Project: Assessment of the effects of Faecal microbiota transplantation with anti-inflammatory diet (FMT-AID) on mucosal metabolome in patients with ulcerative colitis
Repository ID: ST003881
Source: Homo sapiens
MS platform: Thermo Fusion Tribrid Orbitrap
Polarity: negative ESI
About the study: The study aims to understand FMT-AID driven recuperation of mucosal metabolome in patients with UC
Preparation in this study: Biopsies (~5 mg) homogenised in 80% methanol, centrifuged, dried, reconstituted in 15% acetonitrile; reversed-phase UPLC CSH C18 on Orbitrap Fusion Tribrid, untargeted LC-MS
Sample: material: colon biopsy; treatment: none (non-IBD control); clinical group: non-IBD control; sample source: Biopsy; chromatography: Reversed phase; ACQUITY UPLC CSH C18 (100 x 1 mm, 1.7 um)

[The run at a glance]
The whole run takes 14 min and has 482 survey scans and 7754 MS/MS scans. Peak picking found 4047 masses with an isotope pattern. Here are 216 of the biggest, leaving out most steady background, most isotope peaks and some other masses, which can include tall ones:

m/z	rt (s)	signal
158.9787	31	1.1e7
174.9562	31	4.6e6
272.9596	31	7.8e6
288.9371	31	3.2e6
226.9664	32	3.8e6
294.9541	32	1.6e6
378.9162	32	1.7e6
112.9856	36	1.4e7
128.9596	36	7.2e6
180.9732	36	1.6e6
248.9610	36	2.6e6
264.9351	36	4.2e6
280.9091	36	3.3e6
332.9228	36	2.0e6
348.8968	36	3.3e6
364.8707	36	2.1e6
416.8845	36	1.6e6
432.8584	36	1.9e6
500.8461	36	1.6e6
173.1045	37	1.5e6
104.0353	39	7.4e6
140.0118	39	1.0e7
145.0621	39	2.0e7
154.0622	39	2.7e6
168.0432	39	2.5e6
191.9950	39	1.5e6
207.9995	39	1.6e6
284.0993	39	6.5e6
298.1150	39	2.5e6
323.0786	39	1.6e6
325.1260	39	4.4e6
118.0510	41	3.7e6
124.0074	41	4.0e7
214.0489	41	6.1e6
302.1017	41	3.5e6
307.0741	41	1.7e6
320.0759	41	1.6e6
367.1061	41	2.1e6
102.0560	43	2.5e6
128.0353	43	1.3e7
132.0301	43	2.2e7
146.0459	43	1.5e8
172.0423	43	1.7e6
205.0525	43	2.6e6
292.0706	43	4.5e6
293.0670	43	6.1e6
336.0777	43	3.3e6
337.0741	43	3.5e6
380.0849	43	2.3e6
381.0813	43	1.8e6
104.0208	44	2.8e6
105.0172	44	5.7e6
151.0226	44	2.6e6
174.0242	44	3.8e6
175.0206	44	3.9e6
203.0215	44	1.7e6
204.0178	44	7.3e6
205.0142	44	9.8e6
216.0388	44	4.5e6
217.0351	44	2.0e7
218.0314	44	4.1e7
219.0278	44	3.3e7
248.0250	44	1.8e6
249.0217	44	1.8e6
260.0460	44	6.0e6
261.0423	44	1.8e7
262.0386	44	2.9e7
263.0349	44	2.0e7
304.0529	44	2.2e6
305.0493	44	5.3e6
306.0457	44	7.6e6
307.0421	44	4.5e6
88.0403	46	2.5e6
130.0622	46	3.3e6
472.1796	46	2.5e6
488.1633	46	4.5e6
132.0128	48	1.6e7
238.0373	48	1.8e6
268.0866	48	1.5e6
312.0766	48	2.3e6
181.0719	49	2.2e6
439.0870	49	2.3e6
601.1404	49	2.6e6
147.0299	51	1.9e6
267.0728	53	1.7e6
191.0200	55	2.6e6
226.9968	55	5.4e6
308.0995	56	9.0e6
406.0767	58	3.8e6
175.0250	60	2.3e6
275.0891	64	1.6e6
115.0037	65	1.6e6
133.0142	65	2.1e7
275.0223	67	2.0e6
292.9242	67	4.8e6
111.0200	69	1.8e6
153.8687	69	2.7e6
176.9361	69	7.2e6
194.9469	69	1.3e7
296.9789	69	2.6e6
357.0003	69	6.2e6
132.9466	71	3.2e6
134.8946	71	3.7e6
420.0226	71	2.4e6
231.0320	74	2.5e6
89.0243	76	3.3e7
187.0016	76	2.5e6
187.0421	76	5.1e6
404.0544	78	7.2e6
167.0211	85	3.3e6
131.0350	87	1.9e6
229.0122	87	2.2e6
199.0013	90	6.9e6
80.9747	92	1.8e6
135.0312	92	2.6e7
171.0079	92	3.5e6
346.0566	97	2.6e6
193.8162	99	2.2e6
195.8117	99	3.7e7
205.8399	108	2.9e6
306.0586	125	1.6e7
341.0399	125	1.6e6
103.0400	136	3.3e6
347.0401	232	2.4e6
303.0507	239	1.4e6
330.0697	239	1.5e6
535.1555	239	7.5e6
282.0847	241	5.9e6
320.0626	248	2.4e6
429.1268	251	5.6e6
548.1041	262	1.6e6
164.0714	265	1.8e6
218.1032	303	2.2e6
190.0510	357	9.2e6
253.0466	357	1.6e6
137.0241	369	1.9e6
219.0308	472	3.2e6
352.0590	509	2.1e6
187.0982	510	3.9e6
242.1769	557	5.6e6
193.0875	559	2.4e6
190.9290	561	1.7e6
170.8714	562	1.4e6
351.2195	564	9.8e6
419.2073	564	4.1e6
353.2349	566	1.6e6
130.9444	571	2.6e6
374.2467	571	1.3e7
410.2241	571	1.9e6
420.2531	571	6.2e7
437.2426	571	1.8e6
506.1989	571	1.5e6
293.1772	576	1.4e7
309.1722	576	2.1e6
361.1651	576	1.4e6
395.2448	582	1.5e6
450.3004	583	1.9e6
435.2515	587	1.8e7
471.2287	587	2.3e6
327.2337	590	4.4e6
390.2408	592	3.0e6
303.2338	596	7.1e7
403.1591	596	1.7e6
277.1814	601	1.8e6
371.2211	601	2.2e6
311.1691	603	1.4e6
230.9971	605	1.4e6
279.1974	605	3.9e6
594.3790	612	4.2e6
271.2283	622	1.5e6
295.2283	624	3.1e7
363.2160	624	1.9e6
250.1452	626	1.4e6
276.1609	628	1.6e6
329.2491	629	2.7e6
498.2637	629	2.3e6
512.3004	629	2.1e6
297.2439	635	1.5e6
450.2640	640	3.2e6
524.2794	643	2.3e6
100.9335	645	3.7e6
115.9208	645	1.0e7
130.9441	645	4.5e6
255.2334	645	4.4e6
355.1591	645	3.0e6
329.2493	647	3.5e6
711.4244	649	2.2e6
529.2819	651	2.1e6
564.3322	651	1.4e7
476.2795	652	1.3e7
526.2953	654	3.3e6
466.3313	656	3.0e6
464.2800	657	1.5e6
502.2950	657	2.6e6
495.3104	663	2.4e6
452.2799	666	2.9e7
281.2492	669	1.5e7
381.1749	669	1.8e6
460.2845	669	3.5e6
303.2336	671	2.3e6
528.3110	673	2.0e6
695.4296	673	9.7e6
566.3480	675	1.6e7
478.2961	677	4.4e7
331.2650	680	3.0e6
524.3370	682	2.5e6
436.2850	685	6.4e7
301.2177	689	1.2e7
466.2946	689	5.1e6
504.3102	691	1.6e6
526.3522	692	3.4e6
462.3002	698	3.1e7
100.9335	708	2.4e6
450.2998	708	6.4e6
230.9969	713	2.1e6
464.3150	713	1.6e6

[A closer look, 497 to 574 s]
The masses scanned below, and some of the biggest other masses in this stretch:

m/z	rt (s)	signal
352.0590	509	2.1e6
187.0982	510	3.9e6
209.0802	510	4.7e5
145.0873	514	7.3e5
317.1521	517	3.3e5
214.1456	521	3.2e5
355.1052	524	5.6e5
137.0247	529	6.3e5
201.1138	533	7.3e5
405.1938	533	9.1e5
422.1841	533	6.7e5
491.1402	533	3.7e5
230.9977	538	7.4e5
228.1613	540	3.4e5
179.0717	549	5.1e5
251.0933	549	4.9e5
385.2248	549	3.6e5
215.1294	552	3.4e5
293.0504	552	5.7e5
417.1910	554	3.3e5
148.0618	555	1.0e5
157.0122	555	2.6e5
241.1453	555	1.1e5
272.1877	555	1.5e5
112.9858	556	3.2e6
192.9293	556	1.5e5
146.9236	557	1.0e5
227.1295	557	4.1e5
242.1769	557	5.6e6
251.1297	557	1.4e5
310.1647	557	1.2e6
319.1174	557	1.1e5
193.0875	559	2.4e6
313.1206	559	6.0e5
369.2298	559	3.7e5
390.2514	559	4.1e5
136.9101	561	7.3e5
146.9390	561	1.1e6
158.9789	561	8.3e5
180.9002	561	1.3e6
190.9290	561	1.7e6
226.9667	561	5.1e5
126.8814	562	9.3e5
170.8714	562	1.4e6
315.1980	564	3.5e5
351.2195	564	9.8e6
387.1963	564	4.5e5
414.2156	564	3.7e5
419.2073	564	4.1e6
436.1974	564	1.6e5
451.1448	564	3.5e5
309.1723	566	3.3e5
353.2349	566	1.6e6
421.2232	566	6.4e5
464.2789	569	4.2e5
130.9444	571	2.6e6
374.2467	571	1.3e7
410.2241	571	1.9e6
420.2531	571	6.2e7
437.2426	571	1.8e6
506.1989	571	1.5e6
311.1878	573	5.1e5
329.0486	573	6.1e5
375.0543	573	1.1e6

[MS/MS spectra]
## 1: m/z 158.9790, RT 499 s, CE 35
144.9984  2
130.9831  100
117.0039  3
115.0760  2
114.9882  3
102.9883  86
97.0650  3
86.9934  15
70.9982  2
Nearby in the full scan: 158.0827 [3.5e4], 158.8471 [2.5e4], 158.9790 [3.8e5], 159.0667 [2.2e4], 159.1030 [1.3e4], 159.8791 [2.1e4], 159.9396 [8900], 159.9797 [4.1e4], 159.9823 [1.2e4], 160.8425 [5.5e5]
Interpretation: Reads as magnesium adduct ion (MgC3H3O6-).

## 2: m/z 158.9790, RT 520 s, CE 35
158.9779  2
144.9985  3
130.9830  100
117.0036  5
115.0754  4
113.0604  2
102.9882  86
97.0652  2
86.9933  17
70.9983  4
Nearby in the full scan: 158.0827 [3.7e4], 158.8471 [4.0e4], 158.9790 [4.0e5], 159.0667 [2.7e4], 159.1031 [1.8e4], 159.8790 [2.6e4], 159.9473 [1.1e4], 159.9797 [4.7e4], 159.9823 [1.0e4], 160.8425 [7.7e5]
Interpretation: Reads as magnesium adduct ion (MgC3H3O6-).

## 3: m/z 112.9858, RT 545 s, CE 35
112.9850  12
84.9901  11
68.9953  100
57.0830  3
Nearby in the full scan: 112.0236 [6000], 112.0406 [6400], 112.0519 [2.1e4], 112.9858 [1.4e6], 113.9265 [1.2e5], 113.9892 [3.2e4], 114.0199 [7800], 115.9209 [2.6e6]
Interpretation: C2F3O2-; most likely C2HF3O2 as [M-H]-. No structure assigned. Class: Carboxylic acids and derivatives.
Fragment ions: 112.9850: C2F3O2- (precursor); 84.9901: CF3O-; 68.9953: CF3-
Structure candidates for C2HF3O2 [M-H]-, most likely first: Trifluoroacetic acid, O=C(O)C(F)(F)F, p=0.49; 2,2-difluoro-2-hydroxyacetyl fluoride, O=C(F)C(O)(F)F, p=0.17; fluoro 2,2-difluoroacetate, O=C(OF)C(F)F, p=0.03; other, p=0.31

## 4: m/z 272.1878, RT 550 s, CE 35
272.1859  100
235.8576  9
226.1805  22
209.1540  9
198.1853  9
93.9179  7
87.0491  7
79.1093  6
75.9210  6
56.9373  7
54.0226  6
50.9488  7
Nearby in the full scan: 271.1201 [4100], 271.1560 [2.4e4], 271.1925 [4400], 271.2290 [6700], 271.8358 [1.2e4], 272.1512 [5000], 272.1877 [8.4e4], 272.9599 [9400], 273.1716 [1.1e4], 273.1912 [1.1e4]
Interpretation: Ion formula probably C14H26NO4-.

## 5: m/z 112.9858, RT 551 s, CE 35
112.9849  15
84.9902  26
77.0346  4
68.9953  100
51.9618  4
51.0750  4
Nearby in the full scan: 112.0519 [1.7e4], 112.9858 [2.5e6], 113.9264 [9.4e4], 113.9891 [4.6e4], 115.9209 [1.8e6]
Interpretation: C2F3O2-; most likely C2HF3O2 as [M-H]-. No structure assigned.
Fragment ions: 112.9849: C2F3O2- (precursor); 84.9902: CF3O-; 68.9953: CF3-
Structure candidates for C2HF3O2 [M-H]-, most likely first: Trifluoroacetic acid, O=C(O)C(F)(F)F, p=0.41; 2,2-difluoro-2-hydroxyacetyl fluoride, O=C(F)C(O)(F)F, p=0.25; other, p=0.34

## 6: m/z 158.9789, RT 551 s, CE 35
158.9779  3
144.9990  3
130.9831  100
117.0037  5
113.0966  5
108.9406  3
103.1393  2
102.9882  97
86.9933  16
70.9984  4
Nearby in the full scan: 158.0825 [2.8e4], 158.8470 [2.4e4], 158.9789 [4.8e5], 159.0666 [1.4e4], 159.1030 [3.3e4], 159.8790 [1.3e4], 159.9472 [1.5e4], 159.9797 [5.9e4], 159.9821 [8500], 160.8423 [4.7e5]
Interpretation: Reads as magnesium adduct ion (MgC3H3O6-).

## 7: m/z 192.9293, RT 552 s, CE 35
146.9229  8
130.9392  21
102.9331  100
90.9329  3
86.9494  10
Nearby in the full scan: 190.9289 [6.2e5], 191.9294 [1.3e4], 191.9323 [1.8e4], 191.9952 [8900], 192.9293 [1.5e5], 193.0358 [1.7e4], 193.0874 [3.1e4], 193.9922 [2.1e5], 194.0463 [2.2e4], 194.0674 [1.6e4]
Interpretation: Likely inorganic or metal-containing ion.

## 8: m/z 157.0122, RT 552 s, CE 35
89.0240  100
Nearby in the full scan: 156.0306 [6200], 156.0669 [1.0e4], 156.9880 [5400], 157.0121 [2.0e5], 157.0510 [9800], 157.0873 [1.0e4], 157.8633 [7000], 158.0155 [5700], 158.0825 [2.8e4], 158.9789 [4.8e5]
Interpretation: [M-H+HCOONa]- of C3H6O3; best candidate, uncertain: Lactic acid, CC(O)C(=O)O. This ion alone may not settle the call.
Fragment ions: 89.0240: C3H5O3-

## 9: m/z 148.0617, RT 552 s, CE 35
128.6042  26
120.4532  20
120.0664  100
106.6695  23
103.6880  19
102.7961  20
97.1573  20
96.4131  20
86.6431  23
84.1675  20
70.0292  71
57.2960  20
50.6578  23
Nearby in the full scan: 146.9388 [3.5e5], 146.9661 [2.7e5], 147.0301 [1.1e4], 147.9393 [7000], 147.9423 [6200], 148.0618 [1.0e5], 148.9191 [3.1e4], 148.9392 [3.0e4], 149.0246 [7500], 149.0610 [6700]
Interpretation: Ion formula probably C5H10NO4-. Some main peaks are unassigned, so the spectrum may be mixed.

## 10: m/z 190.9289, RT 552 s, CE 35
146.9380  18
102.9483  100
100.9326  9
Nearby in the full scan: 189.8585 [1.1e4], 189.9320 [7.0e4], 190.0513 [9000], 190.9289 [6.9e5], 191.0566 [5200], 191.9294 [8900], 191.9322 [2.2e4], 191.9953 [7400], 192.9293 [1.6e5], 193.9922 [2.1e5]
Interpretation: Likely inorganic or metal-containing ion.

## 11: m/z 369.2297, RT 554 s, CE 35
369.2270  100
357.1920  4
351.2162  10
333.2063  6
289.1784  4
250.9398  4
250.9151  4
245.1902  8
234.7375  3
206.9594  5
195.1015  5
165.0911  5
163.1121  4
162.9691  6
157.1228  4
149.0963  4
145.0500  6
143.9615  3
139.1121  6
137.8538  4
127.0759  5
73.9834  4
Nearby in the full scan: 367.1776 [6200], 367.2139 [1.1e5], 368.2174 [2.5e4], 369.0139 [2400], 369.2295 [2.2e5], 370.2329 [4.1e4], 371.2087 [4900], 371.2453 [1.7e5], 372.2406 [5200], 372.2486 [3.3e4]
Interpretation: Ion formula probably C20H33O6-.
Fragment ions: 369.2270: C20H33O6- (precursor); 351.2162: C20H31O5-; 333.2063: C20H29O4-; 289.1784: C18H25O3-; 245.1902: C17H25O-; 195.1015: C11H15O3-; 165.0911: C10H13O2-; 163.1121: C11H15O-; 157.1228: C9H17O2-; 149.0963: C10H13O-; 145.0500: C6H9O4-; 139.1121: C9H15O-; 127.0759: C7H11O2-
Structure candidates for C20H34O6 [M-H]-, most likely first: CCCCCC(O)C=CC1OC(C(O)CC=CCCCC(=O)O)CC1O, p=0.16; CCCCCC=CCC(O)C=CC(O)C1CC(O)C(CCCC(=O)O)O1, p=0.11; CCCCCC=CCC(O)C1CC(O)C(C=CC(O)CCCC(=O)O)O1, p=0.05; CCCCCC=CCC1OC(C(O)C=CC(O)CCCC(=O)O)CC1O, p=0.05; other, p=0.63

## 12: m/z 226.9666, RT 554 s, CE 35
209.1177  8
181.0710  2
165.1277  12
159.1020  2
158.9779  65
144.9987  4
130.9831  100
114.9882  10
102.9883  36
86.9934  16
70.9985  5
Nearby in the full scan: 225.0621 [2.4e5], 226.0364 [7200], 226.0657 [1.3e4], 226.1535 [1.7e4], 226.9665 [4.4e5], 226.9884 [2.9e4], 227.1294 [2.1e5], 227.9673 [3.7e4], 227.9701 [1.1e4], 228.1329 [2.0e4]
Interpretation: Likely inorganic or metal-containing ion. This scan alone may not settle the call.

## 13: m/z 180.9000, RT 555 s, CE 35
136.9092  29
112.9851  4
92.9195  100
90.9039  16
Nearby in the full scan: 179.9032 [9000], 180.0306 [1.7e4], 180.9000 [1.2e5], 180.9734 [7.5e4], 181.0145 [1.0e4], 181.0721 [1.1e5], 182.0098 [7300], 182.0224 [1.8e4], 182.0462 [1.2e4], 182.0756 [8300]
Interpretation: Likely inorganic or metal-containing ion. The spectrum may be mixed.

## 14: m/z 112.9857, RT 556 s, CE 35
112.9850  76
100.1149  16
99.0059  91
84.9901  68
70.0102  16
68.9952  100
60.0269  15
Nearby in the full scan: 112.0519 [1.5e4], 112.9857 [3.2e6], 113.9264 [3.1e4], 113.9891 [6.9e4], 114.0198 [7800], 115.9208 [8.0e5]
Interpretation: C2F3O2-; most likely C2HF3O2 as [M-H]-. No structure assigned. Class: Carboxylic acids and derivatives.
Fragment ions: 112.9850: C2F3O2- (precursor); 84.9901: CF3O-; 68.9952: CF3-
Structure candidates for C2HF3O2 [M-H]-, most likely first: Trifluoroacetic acid, O=C(O)C(F)(F)F, p=0.49; 2,2-difluoro-2-hydroxyacetyl fluoride, O=C(F)C(O)(F)F, p=0.17; fluoro 2,2-difluoroacetate, O=C(OF)C(F)F, p=0.04; other, p=0.30

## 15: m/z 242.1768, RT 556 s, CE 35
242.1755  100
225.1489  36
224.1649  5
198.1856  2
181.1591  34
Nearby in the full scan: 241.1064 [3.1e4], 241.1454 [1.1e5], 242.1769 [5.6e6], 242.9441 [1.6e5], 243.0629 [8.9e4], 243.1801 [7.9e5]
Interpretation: C13H24NO3-; most likely C13H25NO3 as [M-H]-. No structure assigned. Class: Fatty Acyls.
Fragment ions: 242.1755: C13H24NO3- (precursor); 225.1489: C13H21O3-; 224.1649: C13H22NO2-; 198.1856: C12H24NO-; 181.1591: C12H21O-
Structure candidates for C13H25NO3 [M-H]-, most likely first: 13-amino-13-oxotridecanoic acid, NC(=O)CCCCCCCCCCCC(=O)O (in silico), p=0.17; other, p=0.83

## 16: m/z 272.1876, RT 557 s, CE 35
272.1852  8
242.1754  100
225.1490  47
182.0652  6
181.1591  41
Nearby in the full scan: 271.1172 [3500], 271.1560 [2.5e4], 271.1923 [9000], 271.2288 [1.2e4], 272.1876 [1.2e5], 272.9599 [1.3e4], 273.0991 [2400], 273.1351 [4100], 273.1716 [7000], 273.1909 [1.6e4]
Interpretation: Composition C14H26NO4-; not identified further.
Fragment ions: 272.1852: C14H26NO4- (precursor); 242.1754: C13H24NO3-; 225.1490: C13H21O3-; 181.1591: C12H21O-

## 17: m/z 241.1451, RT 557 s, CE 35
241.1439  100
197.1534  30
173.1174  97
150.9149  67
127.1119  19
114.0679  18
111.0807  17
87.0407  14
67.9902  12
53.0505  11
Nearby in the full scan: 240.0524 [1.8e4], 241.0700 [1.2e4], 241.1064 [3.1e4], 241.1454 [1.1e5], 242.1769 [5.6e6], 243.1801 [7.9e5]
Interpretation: Ion formula probably C13H21O4-.
Fragment ions: 241.1439: C13H21O4- (precursor); 197.1534: C12H21O2-; 173.1174: C9H17O3-; 127.1119: C8H15O-; 111.0807: C7H11O-; 67.9902: C3O2-•
Structure candidates for C13H22O4 [M-H]-, most likely first: 2-tert-butyl-2-cyclohexylpropanedioic acid, CC(C)(C)C(C(=O)O)(C(=O)O)C1CCCCC1, p=0.12; other, p=0.88

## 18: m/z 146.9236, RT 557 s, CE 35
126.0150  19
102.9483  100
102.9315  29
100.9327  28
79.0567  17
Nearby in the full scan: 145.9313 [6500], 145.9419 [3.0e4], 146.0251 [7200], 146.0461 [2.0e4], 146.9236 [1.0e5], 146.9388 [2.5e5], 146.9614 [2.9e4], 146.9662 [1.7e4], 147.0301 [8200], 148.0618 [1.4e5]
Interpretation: Likely inorganic or metal-containing ion. The spectrum may be mixed.

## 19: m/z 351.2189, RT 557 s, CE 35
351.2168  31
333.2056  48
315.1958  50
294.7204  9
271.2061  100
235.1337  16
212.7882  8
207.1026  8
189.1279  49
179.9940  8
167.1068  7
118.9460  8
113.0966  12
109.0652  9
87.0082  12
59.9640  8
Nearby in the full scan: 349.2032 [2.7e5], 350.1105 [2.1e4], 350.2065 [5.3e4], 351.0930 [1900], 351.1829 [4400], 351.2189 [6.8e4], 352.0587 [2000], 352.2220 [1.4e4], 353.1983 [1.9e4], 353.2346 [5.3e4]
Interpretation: Formula C20H32O5, ion [M-H]-. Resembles Prostaglandin E2 (CCCCCC(O)C=CC1C(O)CC(=O)C1CC=CCCCC(=O)O) but not peak for peak; possibly an isomer.
Fragment ions: 351.2168: C20H31O5- (precursor); 333.2056: C20H29O4-; 315.1958: C20H27O3-; 271.2061: C19H27O-; 235.1337: C14H19O3-; 207.1026: C12H15O3-; 189.1279: C13H17O-; 113.0966: C7H13O-; 109.0652: C7H9O-

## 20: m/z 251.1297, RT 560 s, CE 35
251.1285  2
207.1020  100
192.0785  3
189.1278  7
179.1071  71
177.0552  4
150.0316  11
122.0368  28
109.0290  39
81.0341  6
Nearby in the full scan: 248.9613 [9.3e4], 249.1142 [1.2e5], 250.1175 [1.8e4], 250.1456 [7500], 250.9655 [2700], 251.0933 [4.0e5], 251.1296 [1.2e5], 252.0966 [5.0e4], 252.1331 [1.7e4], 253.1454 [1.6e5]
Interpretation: C14H19O4-; most likely C14H20O4 as [M-H]-. No structure assigned.
Fragment ions: 251.1285: C14H19O4- (precursor); 207.1020: C12H15O3-; 189.1278: C13H17O-; 179.1071: C11H15O2-; 150.0316: C8H6O3-•; 122.0368: C7H6O2-•; 109.0290: C6H5O2-; 81.0341: C5H5O-

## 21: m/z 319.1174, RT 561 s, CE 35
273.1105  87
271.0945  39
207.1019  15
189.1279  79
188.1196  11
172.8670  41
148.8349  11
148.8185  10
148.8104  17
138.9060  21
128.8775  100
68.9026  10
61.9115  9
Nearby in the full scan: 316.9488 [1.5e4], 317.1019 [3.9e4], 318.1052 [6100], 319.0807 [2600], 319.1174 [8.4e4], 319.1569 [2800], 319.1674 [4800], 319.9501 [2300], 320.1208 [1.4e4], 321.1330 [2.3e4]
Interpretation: Comes out with scan 20, and the two masses fit one molecule, C14H20O4, as [M-H]- there and [M-H+HCOONa]- here. So this ion is probably C15H20NaO6-.
Fragment ions: 273.1105: C14H18NaO4-; 271.0945: C14H16NaO4-; 207.1019: C12H15O3-; 189.1279: C13H17O-; 188.1196: C13H16O-•

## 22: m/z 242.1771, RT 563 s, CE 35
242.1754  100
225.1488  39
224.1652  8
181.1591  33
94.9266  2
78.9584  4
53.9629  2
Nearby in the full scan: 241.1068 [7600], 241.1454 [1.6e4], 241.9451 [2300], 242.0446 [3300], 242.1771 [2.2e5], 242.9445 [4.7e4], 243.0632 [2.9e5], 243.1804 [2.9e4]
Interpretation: C13H24NO3-; most likely C13H25NO3 as [M-H]-. No structure assigned. Class: Fatty Acyls.
Fragment ions: 242.1754: C13H24NO3- (precursor); 225.1488: C13H21O3-; 224.1652: C13H22NO2-; 181.1591: C12H21O-
Structure candidates for C13H25NO3 [M-H]-, most likely first: 13-amino-13-oxotridecanoic acid, NC(=O)CCCCCCCCCCCC(=O)O (in silico), p=0.17; other, p=0.83

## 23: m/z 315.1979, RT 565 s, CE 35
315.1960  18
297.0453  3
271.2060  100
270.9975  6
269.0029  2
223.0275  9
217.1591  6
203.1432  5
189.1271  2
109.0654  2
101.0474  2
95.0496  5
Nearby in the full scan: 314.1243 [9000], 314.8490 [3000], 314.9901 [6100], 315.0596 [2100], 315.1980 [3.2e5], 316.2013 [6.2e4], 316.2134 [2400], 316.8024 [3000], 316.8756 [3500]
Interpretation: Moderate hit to 15-deoxy-PGJ2, C(=O)(O)CCCC=CCC1C=CC(=O)C1=CC=CCCCCC; C20H28O3 as [M-H]-. The formula is firmer than the structure. Could also be CCCCC=CC=CC1=C(C=CCCCCC(=O)O)CCC1=O.
Fragment ions: 315.1960: C20H27O3- (precursor); 271.2060: C19H27O-; 217.1591: C15H21O-; 203.1432: C14H19O-; 189.1271: C13H17O-; 109.0654: C7H9O-; 95.0496: C6H7O-

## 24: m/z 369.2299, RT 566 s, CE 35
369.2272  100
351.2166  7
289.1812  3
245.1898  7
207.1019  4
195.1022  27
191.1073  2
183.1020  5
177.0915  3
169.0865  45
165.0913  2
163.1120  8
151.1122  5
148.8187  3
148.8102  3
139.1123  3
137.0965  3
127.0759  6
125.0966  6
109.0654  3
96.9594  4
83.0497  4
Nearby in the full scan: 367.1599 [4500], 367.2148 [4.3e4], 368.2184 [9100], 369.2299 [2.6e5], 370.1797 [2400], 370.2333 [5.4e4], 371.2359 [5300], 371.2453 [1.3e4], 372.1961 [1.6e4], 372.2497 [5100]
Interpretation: [M-H]- of C20H34O6. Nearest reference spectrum TXB2, CCCCCC(O)C=CC1OC(O)CC(O)C1CC=CCCCC(=O)O; the fit is partial, so an isomer is as likely.
Fragment ions: 369.2272: C20H33O6- (precursor); 289.1812: C18H25O3-; 195.1022: C11H15O3-; 191.1073: C12H15O2-; 177.0915: C11H13O2-; 169.0865: C9H13O3-; 163.1120: C11H15O-; 151.1122: C10H15O-; 125.0966: C8H13O-

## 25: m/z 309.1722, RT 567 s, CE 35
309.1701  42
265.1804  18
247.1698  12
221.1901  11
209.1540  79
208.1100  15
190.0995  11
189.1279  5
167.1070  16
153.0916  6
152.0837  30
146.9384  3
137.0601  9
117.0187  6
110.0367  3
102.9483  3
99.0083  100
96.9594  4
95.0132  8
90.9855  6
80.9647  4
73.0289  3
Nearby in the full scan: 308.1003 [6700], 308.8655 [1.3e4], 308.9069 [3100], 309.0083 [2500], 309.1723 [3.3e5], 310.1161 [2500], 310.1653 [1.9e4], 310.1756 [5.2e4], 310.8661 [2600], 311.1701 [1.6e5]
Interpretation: Composition C17H25O5-; not identified further.
Fragment ions: 309.1701: C17H25O5- (precursor); 265.1804: C16H25O3-; 247.1698: C16H23O2-; 221.1901: C15H25O-; 209.1540: C13H21O2-; 208.1100: C12H16O3-•; 190.0995: C12H14O2-•; 189.1279: C13H17O-; 167.1070: C10H15O2-; 153.0916: C9H13O2-; 152.0837: C9H12O2-•; 137.0601: C8H9O2-; 117.0187: C4H5O4-; 99.0083: C4H3O3-; 95.0132: C5H3O2-

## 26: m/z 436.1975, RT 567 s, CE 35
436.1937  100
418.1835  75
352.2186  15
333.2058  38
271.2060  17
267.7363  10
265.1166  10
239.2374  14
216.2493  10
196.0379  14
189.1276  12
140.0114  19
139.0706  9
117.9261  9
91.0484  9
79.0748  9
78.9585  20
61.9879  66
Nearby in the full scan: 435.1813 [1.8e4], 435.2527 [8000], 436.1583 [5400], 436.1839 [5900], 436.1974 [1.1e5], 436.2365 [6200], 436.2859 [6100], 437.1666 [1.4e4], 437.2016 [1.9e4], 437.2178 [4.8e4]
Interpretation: Ion formula probably C20H31NNaO8-. This ion alone may not settle the call.
Fragment ions: 436.1937: C20H31NNaO8- (precursor); 418.1835: C20H29NNaO7-; 271.2060: C19H27O-; 189.1276: C13H17O-

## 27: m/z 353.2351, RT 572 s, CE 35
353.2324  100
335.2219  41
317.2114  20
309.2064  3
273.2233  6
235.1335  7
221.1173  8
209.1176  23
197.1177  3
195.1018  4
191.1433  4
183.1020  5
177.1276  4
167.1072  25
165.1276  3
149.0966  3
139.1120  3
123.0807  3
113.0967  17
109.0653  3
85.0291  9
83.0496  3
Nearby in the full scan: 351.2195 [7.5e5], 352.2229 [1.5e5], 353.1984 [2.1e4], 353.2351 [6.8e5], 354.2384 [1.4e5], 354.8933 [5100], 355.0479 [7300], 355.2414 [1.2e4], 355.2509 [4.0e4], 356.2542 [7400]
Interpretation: C20H33O5-; most likely C20H34O5 as [M-H]-. No structure assigned.
Fragment ions: 353.2324: C20H33O5- (precursor); 335.2219: C20H31O4-; 317.2114: C20H29O3-; 309.2064: C18H29O4-; 235.1335: C14H19O3-; 221.1173: C13H17O3-; 209.1176: C12H17O3-; 197.1177: C11H17O3-; 195.1018: C11H15O3-; 191.1433: C13H19O-; 183.1020: C10H15O3-; 177.1276: C12H17O-; 167.1072: C10H15O2-; 165.1276: C11H17O-; 149.0966: C10H13O-; 139.1120: C9H15O-; 123.0807: C8H11O-; 113.0967: C7H13O-; 109.0653: C7H9O-; 85.0291: C4H5O2-; 83.0496: C5H7O-
Structure candidates for C20H34O5 [M-H]-, most likely first: alprostadil, CCCCCC(O)C=CC1C(O)CC(=O)C1CCCCCCC(=O)O, p=0.06; 6-beta-Prostaglandin I1, CCCCCC(O)C=CC1C(O)CC2OC(CCCCC(=O)O)CC21, p=0.04; other, p=0.90

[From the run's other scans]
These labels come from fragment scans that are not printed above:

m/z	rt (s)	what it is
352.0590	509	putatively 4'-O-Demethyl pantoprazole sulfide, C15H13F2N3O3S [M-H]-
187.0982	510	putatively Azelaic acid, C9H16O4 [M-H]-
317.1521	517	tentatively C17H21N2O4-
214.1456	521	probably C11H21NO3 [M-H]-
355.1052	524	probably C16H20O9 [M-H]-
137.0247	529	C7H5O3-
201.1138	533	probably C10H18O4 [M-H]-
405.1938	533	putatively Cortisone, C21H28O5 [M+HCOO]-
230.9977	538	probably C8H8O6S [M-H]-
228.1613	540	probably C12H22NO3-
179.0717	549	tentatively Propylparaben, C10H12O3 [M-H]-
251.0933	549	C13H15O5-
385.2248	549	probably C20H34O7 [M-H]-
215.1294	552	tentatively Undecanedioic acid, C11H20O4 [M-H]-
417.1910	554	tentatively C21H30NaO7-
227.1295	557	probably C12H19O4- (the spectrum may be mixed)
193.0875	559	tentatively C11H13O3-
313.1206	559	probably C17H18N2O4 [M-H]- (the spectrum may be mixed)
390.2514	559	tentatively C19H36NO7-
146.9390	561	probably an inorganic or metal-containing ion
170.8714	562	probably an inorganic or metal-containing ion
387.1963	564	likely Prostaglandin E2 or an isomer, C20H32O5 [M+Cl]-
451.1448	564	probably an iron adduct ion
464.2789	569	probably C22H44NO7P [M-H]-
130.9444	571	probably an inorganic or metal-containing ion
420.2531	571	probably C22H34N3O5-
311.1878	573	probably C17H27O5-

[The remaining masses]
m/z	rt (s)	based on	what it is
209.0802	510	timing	probably [M+Na-2H]- of the molecule that gives 187.0982 (putatively Azelaic acid)
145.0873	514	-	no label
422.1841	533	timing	probably [M+NO3]- of the molecule that gives 405.1938 (putatively Cortisone)
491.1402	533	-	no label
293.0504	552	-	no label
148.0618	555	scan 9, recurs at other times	tentatively C5H10NO4- (the spectrum may be mixed) (perhaps background, or a peak's tail)
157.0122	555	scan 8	tentatively Lactic acid, C3H6O3 [M-H+HCOONa]-
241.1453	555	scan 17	tentatively C13H21O4-
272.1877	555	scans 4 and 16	tentatively C14H26NO4-
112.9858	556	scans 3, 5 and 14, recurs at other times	probably C2HF3O2 [M-H]- (perhaps background, or a peak's tail)
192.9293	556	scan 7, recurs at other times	probably an inorganic or metal-containing ion (perhaps background, or a peak's tail)
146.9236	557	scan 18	probably an inorganic or metal-containing ion
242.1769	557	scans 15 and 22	probably C13H25NO3 [M-H]-
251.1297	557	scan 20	probably C14H20O4 [M-H]-
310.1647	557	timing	probably [M-H+HCOONa]- of the molecule that gives 242.1769 (C13H25NO3)
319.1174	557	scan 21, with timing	probably [M-H+HCOONa]- of the molecule that gives 251.1297 (C14H20O4)
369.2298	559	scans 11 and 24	tentatively TXB2 or an isomer, C20H34O6 [M-H]-
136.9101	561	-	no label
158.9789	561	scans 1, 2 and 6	probably a magnesium adduct ion
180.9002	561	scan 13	probably an inorganic or metal-containing ion
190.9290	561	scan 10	probably an inorganic or metal-containing ion
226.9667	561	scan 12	probably an inorganic or metal-containing ion
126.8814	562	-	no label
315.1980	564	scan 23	tentatively 15-deoxy-PGJ2 or an isomer, C20H28O3 [M-H]-
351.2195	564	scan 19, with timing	probably [M-H]- of the molecule that gives 387.1963 (likely Prostaglandin E2 or an isomer)
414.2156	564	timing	probably [M+NO3]- of the molecule that gives 387.1963 (likely Prostaglandin E2 or an isomer)
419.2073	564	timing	probably [M-H+HCOONa]- of the molecule that gives 387.1963 (likely Prostaglandin E2 or an isomer)
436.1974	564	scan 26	tentatively C20H31NNaO8-
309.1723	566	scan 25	C17H25O5-
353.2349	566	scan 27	probably C20H34O5 [M-H]-
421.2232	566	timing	probably [M-H+HCOONa]- of the molecule that gives 353.2349 (C20H34O5)
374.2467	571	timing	probably [M-H]- of the molecule that gives 420.2531 (C21H33N3O3)
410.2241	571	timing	probably [M+Cl]- of the molecule that gives 420.2531 (C21H33N3O3)
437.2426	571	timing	probably [M+NO3]- of the molecule that gives 420.2531 (C21H33N3O3)
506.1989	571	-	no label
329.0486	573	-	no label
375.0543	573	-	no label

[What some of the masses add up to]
- At 510 s, 2 masses probably come from one molecule, putatively Azelaic acid (C9H16O4): 187.0982 [M-H]- and 209.0802 [M+Na-2H]-.
- At 533 s, 2 masses probably come from one molecule, putatively Cortisone (C21H28O5): 405.1938 [M+HCOO]- and 422.1841 [M+NO3]-.
- At 557 s, 2 masses probably come from one molecule, C13H25NO3: 242.1769 [M-H]- and 310.1647 [M-H+HCOONa]-.
- At 557 s, 2 masses probably come from one molecule, C14H20O4: 251.1297 [M-H]- and 319.1174 [M-H+HCOONa]-.
- At 564 s, 4 masses probably come from one molecule, likely Prostaglandin E2 or an isomer (C20H32O5): 387.1963 [M+Cl]-, 351.2195 [M-H]-, 414.2156 [M+NO3]- and 419.2073 [M-H+HCOONa]-.
- At 566 s, 2 masses probably come from one molecule, C20H34O5: 353.2349 [M-H]- and 421.2232 [M-H+HCOONa]-.
- At 571 s, 4 masses probably come from one molecule, C21H33N3O3: 420.2531 [M+HCOO]-, 374.2467 [M-H]-, 410.2241 [M+Cl]- and 437.2426 [M+NO3]-.